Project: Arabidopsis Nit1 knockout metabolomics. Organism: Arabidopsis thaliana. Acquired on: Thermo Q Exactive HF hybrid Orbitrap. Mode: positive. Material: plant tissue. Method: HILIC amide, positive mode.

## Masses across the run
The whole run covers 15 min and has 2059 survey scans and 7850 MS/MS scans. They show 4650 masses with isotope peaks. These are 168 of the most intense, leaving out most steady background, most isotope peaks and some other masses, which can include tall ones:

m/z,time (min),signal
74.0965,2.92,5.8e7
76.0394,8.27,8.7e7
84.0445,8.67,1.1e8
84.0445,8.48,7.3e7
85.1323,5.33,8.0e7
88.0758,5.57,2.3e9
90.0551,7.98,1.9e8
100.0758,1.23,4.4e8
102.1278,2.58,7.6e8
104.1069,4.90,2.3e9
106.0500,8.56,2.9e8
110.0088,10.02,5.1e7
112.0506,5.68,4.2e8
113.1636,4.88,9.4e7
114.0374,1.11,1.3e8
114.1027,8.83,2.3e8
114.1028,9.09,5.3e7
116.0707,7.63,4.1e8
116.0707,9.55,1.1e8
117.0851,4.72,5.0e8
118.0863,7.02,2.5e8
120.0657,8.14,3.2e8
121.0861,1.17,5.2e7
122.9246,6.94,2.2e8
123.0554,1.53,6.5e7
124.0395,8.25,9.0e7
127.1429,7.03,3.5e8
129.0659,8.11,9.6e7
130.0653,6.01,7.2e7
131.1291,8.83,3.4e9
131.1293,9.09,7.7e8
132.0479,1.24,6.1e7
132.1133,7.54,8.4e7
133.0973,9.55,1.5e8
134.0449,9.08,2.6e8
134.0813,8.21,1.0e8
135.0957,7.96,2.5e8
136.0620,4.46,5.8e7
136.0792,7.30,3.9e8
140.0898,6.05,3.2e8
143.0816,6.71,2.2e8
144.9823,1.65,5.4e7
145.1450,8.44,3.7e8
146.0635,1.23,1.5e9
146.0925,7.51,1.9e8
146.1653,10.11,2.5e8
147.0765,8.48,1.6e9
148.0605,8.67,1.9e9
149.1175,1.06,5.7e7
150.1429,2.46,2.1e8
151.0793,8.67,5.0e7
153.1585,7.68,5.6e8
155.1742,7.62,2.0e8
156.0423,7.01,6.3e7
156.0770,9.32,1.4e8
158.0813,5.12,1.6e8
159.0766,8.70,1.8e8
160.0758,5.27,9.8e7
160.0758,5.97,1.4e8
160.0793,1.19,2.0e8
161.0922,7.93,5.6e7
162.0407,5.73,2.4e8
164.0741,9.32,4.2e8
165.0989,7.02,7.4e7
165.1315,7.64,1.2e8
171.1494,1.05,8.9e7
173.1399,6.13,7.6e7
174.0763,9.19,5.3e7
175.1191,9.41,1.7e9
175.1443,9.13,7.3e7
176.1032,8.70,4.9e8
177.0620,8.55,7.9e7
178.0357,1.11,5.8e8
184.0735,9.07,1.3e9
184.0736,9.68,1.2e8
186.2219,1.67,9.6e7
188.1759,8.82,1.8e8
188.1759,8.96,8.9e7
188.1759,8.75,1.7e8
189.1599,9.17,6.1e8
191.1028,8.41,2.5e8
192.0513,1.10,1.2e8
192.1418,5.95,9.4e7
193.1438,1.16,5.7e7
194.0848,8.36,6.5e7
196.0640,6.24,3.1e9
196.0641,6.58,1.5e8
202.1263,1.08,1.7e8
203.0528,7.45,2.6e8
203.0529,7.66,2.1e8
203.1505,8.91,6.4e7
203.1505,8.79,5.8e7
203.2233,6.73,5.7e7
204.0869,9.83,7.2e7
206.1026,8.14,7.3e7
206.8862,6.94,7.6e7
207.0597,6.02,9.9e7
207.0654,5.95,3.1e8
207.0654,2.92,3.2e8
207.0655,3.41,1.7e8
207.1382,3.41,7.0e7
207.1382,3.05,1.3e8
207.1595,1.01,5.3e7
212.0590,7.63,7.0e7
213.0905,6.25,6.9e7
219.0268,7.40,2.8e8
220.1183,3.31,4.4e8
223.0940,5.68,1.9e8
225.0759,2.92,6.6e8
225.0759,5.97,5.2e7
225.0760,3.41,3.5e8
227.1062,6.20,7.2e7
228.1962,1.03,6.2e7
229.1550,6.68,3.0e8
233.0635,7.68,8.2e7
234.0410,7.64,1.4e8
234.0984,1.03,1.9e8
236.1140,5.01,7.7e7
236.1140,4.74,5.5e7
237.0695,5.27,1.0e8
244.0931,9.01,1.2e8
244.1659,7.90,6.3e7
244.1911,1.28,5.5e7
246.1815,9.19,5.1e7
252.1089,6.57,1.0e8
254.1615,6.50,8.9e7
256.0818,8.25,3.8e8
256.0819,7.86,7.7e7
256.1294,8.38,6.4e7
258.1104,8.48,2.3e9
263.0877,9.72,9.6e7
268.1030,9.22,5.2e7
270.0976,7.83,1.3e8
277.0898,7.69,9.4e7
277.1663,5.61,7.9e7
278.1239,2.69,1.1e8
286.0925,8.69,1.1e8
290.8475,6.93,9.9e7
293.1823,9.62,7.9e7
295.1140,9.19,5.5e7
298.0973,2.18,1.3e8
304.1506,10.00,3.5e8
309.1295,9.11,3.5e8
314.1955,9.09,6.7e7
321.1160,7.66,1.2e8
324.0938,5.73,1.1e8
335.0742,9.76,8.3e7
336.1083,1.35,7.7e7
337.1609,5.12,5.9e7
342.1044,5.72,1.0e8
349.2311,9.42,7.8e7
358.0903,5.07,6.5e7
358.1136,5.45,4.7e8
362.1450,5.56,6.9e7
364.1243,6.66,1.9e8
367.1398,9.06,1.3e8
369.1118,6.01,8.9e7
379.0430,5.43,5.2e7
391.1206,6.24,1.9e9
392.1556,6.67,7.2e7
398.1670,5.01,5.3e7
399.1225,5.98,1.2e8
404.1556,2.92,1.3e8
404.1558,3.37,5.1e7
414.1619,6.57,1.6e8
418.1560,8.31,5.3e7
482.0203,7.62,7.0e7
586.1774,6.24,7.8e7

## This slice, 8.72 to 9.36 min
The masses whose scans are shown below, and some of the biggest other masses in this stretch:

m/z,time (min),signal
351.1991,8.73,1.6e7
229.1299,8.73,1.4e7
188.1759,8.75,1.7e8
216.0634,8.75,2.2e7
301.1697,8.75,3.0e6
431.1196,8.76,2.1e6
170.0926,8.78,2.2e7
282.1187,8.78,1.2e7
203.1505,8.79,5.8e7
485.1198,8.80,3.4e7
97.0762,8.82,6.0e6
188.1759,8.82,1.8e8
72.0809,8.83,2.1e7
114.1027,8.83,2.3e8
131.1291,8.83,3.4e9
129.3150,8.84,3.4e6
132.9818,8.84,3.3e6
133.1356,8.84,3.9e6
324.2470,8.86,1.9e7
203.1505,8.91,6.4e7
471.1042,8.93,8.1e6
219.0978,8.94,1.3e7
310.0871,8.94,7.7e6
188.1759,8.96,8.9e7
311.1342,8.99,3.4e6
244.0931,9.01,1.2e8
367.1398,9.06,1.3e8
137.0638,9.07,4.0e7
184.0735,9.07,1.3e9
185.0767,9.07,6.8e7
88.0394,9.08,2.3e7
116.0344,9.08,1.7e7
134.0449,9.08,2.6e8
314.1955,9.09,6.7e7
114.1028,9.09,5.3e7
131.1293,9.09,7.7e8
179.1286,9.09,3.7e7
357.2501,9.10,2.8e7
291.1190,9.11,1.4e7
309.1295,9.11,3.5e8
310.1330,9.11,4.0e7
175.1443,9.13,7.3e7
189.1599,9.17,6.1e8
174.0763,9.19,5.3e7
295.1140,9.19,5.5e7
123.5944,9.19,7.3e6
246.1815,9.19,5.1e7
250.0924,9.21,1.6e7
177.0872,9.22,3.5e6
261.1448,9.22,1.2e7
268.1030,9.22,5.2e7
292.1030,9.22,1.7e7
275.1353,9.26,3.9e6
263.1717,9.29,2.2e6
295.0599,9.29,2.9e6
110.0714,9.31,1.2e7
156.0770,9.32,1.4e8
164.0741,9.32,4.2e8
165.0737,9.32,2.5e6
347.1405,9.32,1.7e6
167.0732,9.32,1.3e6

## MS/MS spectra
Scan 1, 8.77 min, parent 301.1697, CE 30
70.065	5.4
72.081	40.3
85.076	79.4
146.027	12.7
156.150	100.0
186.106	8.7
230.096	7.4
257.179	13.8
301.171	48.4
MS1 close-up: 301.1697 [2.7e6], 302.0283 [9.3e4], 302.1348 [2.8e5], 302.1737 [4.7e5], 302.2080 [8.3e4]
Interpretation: Mass differences fit CO2 to 257.179. Ranked ion formulas (unconfirmed): C13H25N4O2S+, score 0.83. Top candidate: [M+H]+ of C13H24N4O2S. If C13H25N4O2S+: peaks explained: 257.179 C12H25N4S+, 230.096 C9H16N3O2S+, 186.106 C8H16N3S+, 156.150 C8H18N3+, 146.027 C5H8NO2S+, 85.076 C4H9N2+, 72.081 C4H10N+, 70.065 C4H8N+. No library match.

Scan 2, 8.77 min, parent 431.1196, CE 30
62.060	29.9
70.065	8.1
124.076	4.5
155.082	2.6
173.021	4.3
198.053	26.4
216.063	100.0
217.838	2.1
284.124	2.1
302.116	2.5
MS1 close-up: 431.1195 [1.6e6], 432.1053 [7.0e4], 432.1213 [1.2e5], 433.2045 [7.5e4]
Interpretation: Tentative composition C10H29N2O12P2+.
Peaks: m/z 62.060 C2H8NO+ | m/z 70.065 C4H8N+ | m/z 124.076 C7H10NO+ | m/z 173.021 C3H10O6P+ | m/z 198.053 C5H13NO5P+ | m/z 216.063 C5H15NO6P+

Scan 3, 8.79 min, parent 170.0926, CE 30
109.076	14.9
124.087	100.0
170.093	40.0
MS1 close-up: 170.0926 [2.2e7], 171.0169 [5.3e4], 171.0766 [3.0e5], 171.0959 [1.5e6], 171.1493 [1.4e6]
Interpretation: Likely 1-Methyl-L-histidine, Cn1cnc(CC(N)C(=O)O)c1 (C7H11N3O2, [M+H]+). Likely class: Carboxylic acids and derivatives.
Peaks: m/z 109.076 C6H9N2+ | m/z 124.087 C6H10N3+ | m/z 170.093 C7H12N3O2+ (precursor)
Ranked candidates for C7H11N3O2 [M+H]+: 0.79 1-Methyl-L-histidine, Cn1cnc(CC(N)C(=O)O)c1 | 0.04 3-methylhistidine, Cn1cncc1CC(N)C(=O)O | 0.17 something else

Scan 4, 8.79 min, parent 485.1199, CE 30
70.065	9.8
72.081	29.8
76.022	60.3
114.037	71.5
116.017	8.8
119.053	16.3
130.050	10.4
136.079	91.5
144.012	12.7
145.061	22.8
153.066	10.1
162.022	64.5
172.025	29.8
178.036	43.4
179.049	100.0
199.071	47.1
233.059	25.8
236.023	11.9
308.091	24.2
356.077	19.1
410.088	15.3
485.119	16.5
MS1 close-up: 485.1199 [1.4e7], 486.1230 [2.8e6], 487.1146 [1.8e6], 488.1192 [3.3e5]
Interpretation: [M+H]+ of C16H28N4O7S3; a weak lead is Sulforaphane-glutathione, C[S+]([O-])CCCCN=C(S)SCC(NC(=O)CCC(N)C(=O)O)C(=O)NCC(=O)O or something close to it. Likely class: Carboxylic acids and derivatives.
Peaks: m/z 70.065 C4H8N+ | m/z 72.081 C4H10N+ | m/z 76.022 C2H6NS+ | m/z 114.037 C5H8NS+ | m/z 116.017 C4H6NOS+ | m/z 119.053 C5H11OS+ | m/z 130.050 C5H8NO3+ | m/z 136.079 C5H14NOS+ | m/z 144.012 C5H6NO2S+ | m/z 145.061 C5H9N2O3+ | m/z 153.066 C7H9N2O2+ | m/z 162.022 C5H8NO3S+ | m/z 199.071 C8H11N2O4+ | m/z 236.023 C7H10NO6S+ | m/z 308.091 C10H18N3O6S+ | m/z 356.077 C11H22N3O4S3+ | m/z 410.088 C14H24N3O5S3+ | m/z 485.119 C16H29N4O7S3+ (precursor)

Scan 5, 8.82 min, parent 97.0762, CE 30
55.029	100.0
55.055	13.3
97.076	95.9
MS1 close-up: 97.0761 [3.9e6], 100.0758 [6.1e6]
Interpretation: [M+H]+ of C5H8N2; best candidate, uncertain: Pyrrolidine-1-carbonitrile, N#CN1CCCC1.
Peaks: m/z 55.029 C2H3N2+ | m/z 55.055 C4H7+ | m/z 97.076 C5H9N2+ (precursor)
Ranked candidates for C5H8N2 [M+H]+: 0.56 Pyrrolidine-1-carbonitrile, N#CN1CCCC1 | 0.12 3-methylazetidine-1-carbonitrile, CC1CN(C#N)C1 | 0.32 something else

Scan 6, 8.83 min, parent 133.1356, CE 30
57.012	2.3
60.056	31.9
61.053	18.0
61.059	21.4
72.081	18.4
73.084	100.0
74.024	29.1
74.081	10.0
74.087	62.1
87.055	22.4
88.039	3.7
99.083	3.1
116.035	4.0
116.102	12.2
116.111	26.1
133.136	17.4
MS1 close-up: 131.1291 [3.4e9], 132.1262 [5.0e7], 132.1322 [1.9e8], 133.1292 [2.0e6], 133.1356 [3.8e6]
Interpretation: Low-mass fragments fit 72.081 C4H10N+. Formula: undetermined. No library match. The spectrum may be mixed.

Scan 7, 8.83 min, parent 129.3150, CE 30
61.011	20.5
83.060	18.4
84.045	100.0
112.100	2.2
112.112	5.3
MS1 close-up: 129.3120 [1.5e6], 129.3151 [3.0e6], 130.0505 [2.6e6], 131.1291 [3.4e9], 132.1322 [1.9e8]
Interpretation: Formula: undetermined. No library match.

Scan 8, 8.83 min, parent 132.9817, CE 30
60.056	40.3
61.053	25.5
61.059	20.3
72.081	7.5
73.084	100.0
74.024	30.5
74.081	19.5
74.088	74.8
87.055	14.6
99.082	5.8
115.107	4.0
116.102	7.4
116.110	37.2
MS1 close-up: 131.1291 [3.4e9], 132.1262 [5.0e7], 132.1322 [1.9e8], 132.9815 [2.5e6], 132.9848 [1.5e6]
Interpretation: Formula: undetermined. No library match. The spectrum may be mixed.

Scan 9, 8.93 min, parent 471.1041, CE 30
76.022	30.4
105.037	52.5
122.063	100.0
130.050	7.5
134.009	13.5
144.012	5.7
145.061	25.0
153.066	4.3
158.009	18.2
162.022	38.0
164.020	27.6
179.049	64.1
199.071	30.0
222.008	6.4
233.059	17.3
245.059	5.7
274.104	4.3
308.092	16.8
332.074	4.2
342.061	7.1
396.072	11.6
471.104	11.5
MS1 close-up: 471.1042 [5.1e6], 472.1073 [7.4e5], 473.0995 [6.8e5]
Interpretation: [M+H]+ of C15H26N4O7S3; a weak lead is Iberin-glutathione, C[S+]([O-])CCCN=C(S)SCC(NC(=O)CCC(N)C(=O)O)C(=O)NCC(=O)O or something close to it.
Peaks: m/z 76.022 C2H6NS+ | m/z 105.037 C4H9OS+ | m/z 122.063 C4H12NOS+ | m/z 130.050 C5H8NO3+ | m/z 144.012 C5H6NO2S+ | m/z 145.061 C5H9N2O3+ | m/z 153.066 C7H9N2O2+ | m/z 162.022 C5H8NO3S+ | m/z 199.071 C8H11N2O4+ | m/z 222.008 C6H8NO6S+ | m/z 233.059 C8H13N2O4S+ | m/z 245.059 C9H13N2O4S+ | m/z 274.104 C11H20N3OS2+ | m/z 332.074 C12H18N3O4S2+ | m/z 342.061 C10H20N3O4S3+ | m/z 396.072 C13H22N3O5S3+ | m/z 471.104 C15H27N4O7S3+ (precursor)
Ranked candidates for C15H26N4O7S3 [M+H]+: 0.38 Iberin-glutathione, C[S+]([O-])CCCN=C(S)SCC(NC(=O)CCC(N)C(=O)O)C(=O)NCC(=O)O | 0.62 something else

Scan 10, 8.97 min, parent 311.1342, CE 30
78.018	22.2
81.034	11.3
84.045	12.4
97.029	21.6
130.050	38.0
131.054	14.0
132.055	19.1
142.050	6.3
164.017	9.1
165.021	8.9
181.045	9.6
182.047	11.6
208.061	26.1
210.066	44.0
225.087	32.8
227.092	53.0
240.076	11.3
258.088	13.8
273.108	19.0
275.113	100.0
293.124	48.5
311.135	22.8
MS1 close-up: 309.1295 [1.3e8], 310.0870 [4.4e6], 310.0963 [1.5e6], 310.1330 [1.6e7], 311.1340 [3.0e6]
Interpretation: Mass differences fit H2O to 293.124, 2 H2O to 275.113. Low-mass fragments fit 142.050 C6H8NO3+, 130.050 C5H8NO3+, 97.029 C5H5O2+, 84.045 C4H6NO+, 81.034 C5H5O+. Formula: undetermined. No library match.

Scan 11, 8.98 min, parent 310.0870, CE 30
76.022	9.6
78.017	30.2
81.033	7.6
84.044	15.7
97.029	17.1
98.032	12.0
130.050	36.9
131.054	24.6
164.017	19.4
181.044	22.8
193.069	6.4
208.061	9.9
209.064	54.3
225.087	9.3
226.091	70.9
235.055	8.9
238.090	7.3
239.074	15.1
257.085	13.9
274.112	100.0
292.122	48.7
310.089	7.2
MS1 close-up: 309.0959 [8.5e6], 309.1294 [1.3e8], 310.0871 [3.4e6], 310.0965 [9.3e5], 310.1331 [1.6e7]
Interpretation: Low-mass fragments fit 130.050 C5H8NO3+, 97.029 C5H5O2+, 84.044 C4H6NO+, 81.033 C5H5O+. Commonly read as 84.044 (glutamate or glutamine fragment), though other structures fit. Formula: undetermined. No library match. The spectrum may be mixed.

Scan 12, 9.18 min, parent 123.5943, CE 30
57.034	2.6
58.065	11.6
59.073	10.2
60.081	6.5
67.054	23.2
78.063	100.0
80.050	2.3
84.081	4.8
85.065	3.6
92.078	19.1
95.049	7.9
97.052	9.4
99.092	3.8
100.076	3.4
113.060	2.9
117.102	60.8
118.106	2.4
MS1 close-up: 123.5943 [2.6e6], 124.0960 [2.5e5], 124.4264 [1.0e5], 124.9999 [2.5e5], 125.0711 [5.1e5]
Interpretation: Formula: undetermined. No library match.

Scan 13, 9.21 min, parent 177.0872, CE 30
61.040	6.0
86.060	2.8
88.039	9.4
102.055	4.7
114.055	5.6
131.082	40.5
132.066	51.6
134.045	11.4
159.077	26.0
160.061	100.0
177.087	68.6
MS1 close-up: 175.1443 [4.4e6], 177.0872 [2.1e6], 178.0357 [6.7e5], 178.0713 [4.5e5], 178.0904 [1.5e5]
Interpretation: Likely 2-[2-aminoethyl(carboxymethyl)amino]acetic acid, NCCN(CC(=O)O)CC(=O)O (C6H12N2O4, [M+H]+).
Peaks: m/z 88.039 C3H6NO2+ | m/z 102.055 C4H8NO2+ | m/z 114.055 C5H8NO2+ | m/z 131.082 C5H11N2O2+ | m/z 132.066 C5H10NO3+ | m/z 134.045 C4H8NO4+ | m/z 159.077 C6H11N2O3+ | m/z 160.061 C6H10NO4+ | m/z 177.087 C6H13N2O4+ (precursor)
Ranked candidates for C6H12N2O4 [M+H]+: 0.70 2-[2-aminoethyl(carboxymethyl)amino]acetic acid, NCCN(CC(=O)O)CC(=O)O | 0.04 Ethylenediaminediacetic acid, O=C(O)CNCCNCC(=O)O | 0.26 something else

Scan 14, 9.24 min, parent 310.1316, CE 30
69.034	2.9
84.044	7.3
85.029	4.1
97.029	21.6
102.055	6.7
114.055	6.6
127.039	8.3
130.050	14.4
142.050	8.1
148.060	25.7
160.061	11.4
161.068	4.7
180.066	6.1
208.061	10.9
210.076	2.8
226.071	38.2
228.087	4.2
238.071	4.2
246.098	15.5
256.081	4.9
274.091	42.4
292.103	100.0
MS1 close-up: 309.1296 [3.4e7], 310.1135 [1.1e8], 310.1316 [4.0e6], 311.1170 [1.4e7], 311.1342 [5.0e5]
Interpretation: Low-mass fragments fit 160.061 C6H10NO4+, 148.060 C5H10NO4+, 130.050 C5H8NO3+, 114.055 C5H8NO2+, 102.055 C4H8NO2+, 97.029 C5H5O2+, 84.044 C4H6NO+. Formula: undetermined. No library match. The spectrum may be mixed.

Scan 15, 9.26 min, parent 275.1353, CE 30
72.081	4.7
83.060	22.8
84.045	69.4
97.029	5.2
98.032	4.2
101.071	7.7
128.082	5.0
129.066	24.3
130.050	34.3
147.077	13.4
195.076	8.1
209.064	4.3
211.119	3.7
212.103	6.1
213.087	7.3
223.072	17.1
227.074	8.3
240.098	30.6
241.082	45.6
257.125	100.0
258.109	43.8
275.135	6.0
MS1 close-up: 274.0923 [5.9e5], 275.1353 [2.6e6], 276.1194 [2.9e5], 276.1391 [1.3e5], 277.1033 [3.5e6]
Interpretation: [M+H]+ of C10H18N4O5; a weak lead is H-Gln-Gln-OH, NC(=O)CCC(N)C(=O)NC(CCC(N)=O)C(=O)O or something close to it.
Peaks: m/z 72.081 C4H10N+ | m/z 83.060 C4H7N2+ | m/z 84.045 C4H6NO+ | m/z 97.029 C5H5O2+ | m/z 101.071 C4H9N2O+ | m/z 128.082 C5H10N3O+ | m/z 129.066 C5H9N2O2+ | m/z 130.050 C5H8NO3+ | m/z 147.077 C5H11N2O3+ | m/z 195.076 C9H11N2O3+ | m/z 212.103 C9H14N3O3+ | m/z 213.087 C9H13N2O4+ | m/z 240.098 C10H14N3O4+ | m/z 257.125 C10H17N4O4+ | m/z 258.109 C10H16N3O5+ | m/z 275.135 C10H19N4O5+ (precursor)
Ranked candidates for C10H18N4O5 [M+H]+: 0.42 H-Gln-Gln-OH, NC(=O)CCC(N)C(=O)NC(CCC(N)=O)C(=O)O | 0.58 something else

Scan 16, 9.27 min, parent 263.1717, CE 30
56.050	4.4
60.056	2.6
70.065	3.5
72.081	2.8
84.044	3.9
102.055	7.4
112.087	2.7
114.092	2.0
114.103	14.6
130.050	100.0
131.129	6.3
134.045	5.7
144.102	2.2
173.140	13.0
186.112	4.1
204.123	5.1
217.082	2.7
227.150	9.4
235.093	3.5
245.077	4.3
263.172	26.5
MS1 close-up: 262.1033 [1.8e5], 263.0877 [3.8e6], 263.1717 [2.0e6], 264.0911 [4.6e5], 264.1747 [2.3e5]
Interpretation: Likely formula C10H22N4O4 ([M+H]+, ion C10H23N4O4+). The spectrum may be mixed.
Peaks: m/z 56.050 C3H6N+ | m/z 102.055 C4H8NO2+ | m/z 114.103 C5H12N3+ | m/z 130.050 C5H8NO3+ | m/z 131.129 C5H15N4+ | m/z 134.045 C4H8NO4+ | m/z 173.140 C7H17N4O+ | m/z 186.112 C9H16NO3+ | m/z 204.123 C9H18NO4+ | m/z 227.150 C10H19N4O2+ | m/z 263.172 C10H23N4O4+ (precursor)

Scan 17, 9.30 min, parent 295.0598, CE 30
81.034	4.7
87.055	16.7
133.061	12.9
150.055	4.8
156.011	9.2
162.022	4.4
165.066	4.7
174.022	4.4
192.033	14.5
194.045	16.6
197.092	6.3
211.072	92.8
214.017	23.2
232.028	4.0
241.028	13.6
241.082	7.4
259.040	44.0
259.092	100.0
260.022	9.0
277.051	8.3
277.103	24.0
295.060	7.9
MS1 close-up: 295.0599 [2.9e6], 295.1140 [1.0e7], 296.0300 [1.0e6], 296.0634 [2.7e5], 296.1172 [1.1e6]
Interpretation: Tentative composition C9H15N2O7S+. The spectrum may be mixed.
Peaks: m/z 81.034 C5H5O+ | m/z 87.055 C3H7N2O+ | m/z 133.061 C4H9N2O3+ | m/z 150.055 C8H8NO2+ | m/z 156.011 C6H6NO2S+ | m/z 162.022 C5H8NO3S+ | m/z 165.066 C8H9N2O2+ | m/z 174.022 C6H8NO3S+ | m/z 192.033 C6H10NO4S+ | m/z 194.045 C9H8NO4+ | m/z 197.092 C9H13N2O3+ | m/z 211.072 C9H11N2O4+ | m/z 214.017 C8H8NO4S+ | m/z 241.028 C9H9N2O4S+ | m/z 260.022 C9H10NO6S+ | m/z 295.060 C9H15N2O7S+ (precursor)

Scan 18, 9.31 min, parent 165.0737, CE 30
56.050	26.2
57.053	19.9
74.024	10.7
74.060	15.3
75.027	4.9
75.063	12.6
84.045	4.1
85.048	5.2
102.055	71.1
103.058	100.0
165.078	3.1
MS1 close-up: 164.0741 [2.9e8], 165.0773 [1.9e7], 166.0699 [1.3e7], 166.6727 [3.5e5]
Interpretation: Low-mass fragments fit 74.060 C3H8NO+, 56.050 C3H6N+. Formula: undetermined. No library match. The spectrum may be mixed.

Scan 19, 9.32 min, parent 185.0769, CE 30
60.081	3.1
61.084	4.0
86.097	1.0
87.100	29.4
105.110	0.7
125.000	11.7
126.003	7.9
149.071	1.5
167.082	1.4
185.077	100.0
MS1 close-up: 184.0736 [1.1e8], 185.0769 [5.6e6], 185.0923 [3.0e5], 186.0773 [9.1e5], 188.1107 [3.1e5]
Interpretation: The ion is C5H15NO4P+. What was isolated is the M+1 isotope of that ion.

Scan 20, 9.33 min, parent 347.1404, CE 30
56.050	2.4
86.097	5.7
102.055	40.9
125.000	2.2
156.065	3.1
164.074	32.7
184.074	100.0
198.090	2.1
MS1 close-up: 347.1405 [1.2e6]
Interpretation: Low-mass fragments fit 102.055 C4H8NO2+, 86.097 C5H12N+. Formula: undetermined. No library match.

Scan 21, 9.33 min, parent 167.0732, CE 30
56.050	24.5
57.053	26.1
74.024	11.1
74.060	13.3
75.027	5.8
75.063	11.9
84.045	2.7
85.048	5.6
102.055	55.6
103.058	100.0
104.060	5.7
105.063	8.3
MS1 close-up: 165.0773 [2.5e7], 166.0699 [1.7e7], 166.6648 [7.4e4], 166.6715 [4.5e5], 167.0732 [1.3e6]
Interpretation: Formula: undetermined. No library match.

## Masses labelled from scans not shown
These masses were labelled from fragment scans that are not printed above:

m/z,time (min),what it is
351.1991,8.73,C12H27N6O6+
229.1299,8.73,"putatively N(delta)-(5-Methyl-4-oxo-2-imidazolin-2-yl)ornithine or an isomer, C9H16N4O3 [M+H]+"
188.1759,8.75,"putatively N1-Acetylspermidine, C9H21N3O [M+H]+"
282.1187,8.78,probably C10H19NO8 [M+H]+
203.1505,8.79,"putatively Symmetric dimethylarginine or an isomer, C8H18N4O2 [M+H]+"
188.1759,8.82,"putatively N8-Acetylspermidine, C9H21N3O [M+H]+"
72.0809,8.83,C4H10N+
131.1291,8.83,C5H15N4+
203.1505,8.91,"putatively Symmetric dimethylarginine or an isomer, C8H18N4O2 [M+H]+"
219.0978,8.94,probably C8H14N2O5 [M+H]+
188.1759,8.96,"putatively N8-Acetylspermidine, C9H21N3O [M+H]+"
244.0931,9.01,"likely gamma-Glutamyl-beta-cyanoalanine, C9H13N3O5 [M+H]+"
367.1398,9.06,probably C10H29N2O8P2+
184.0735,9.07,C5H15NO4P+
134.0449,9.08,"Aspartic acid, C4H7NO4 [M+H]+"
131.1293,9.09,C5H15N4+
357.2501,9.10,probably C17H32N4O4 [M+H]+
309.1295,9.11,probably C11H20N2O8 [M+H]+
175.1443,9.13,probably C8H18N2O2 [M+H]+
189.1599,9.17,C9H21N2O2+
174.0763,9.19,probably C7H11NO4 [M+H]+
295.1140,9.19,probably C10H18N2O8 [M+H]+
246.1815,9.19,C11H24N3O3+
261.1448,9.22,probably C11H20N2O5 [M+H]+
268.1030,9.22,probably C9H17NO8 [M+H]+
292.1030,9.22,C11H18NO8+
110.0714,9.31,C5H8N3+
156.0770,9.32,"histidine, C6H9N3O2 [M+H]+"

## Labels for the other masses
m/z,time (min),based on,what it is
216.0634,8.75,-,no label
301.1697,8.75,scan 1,no label
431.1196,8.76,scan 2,tentatively C10H29N2O12P2+
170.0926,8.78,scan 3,"likely 1-Methyl-L-histidine, C7H11N3O2 [M+H]+"
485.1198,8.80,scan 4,"tentatively Sulforaphane-glutathione or an isomer, C16H28N4O7S3 [M+H]+"
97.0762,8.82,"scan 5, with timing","tentatively Pyrrolidine-1-carbonitrile, C5H8N2 [M+H]+, though it may just be [M+H-NH3]+ of the molecule that gives 131.1291 (C5H11N3)"
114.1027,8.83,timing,probably [M+NH4]+ of the molecule that gives 97.0762 (tentatively Pyrrolidine-1-carbonitrile)
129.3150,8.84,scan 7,no label
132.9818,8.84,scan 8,no label
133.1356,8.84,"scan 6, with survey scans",probably an isotope peak of 131.1291
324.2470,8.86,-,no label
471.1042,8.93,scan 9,"tentatively Iberin-glutathione or an isomer, C15H26N4O7S3 [M+H]+"
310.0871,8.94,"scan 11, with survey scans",probably an isotope peak of 308.0915
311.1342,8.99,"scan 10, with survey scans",probably an isotope peak of 309.1295
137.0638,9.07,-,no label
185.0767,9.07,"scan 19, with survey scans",probably an isotope peak of 184.0735
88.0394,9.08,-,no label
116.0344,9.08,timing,probably [M+H-H2O]+ of the molecule that gives 134.0449 (Aspartic acid)
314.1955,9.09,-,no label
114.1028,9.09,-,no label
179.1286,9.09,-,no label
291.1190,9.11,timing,probably [M+H-H2O]+ of the molecule that gives 309.1295 (C11H20N2O8)
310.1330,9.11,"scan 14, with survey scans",probably an isotope peak of 309.1295
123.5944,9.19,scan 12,no label
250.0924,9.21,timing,probably [M+H-H2O]+ of the molecule that gives 268.1030 (C9H17NO8)
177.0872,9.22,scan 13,"likely 2-[2-aminoethyl(carboxymethyl)amino]acetic acid, C6H12N2O4 [M+H]+, usually a lab contaminant"
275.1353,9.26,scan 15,"tentatively H-Gln-Gln-OH or an isomer, C10H18N4O5 [M+H]+"
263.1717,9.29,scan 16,probably C10H22N4O4 [M+H]+ (the spectrum may be mixed)
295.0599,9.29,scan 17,tentatively C9H15N2O7S+ (the spectrum may be mixed)
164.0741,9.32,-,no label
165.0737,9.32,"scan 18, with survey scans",probably an isotope peak of 164.0741
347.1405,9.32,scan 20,no label
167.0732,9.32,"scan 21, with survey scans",probably an isotope peak of 164.0741

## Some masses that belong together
- At 8.82 min, 2 masses probably come from one molecule, tentatively Pyrrolidine-1-carbonitrile (C5H8N2): 97.0762 [M+H]+ and 114.1027 [M+NH4]+.
- At 9.08 min, 2 masses probably come from one molecule, Aspartic acid (C4H7NO4): 134.0449 [M+H]+ and 116.0344 [M+H-H2O]+.
- At 9.11 min, 2 masses probably come from one molecule, C11H20N2O8: 309.1295 [M+H]+ and 291.1190 [M+H-H2O]+.
- At 9.22 min, 2 masses probably come from one molecule, C9H17NO8: 268.1030 [M+H]+ and 250.0924 [M+H-H2O]+.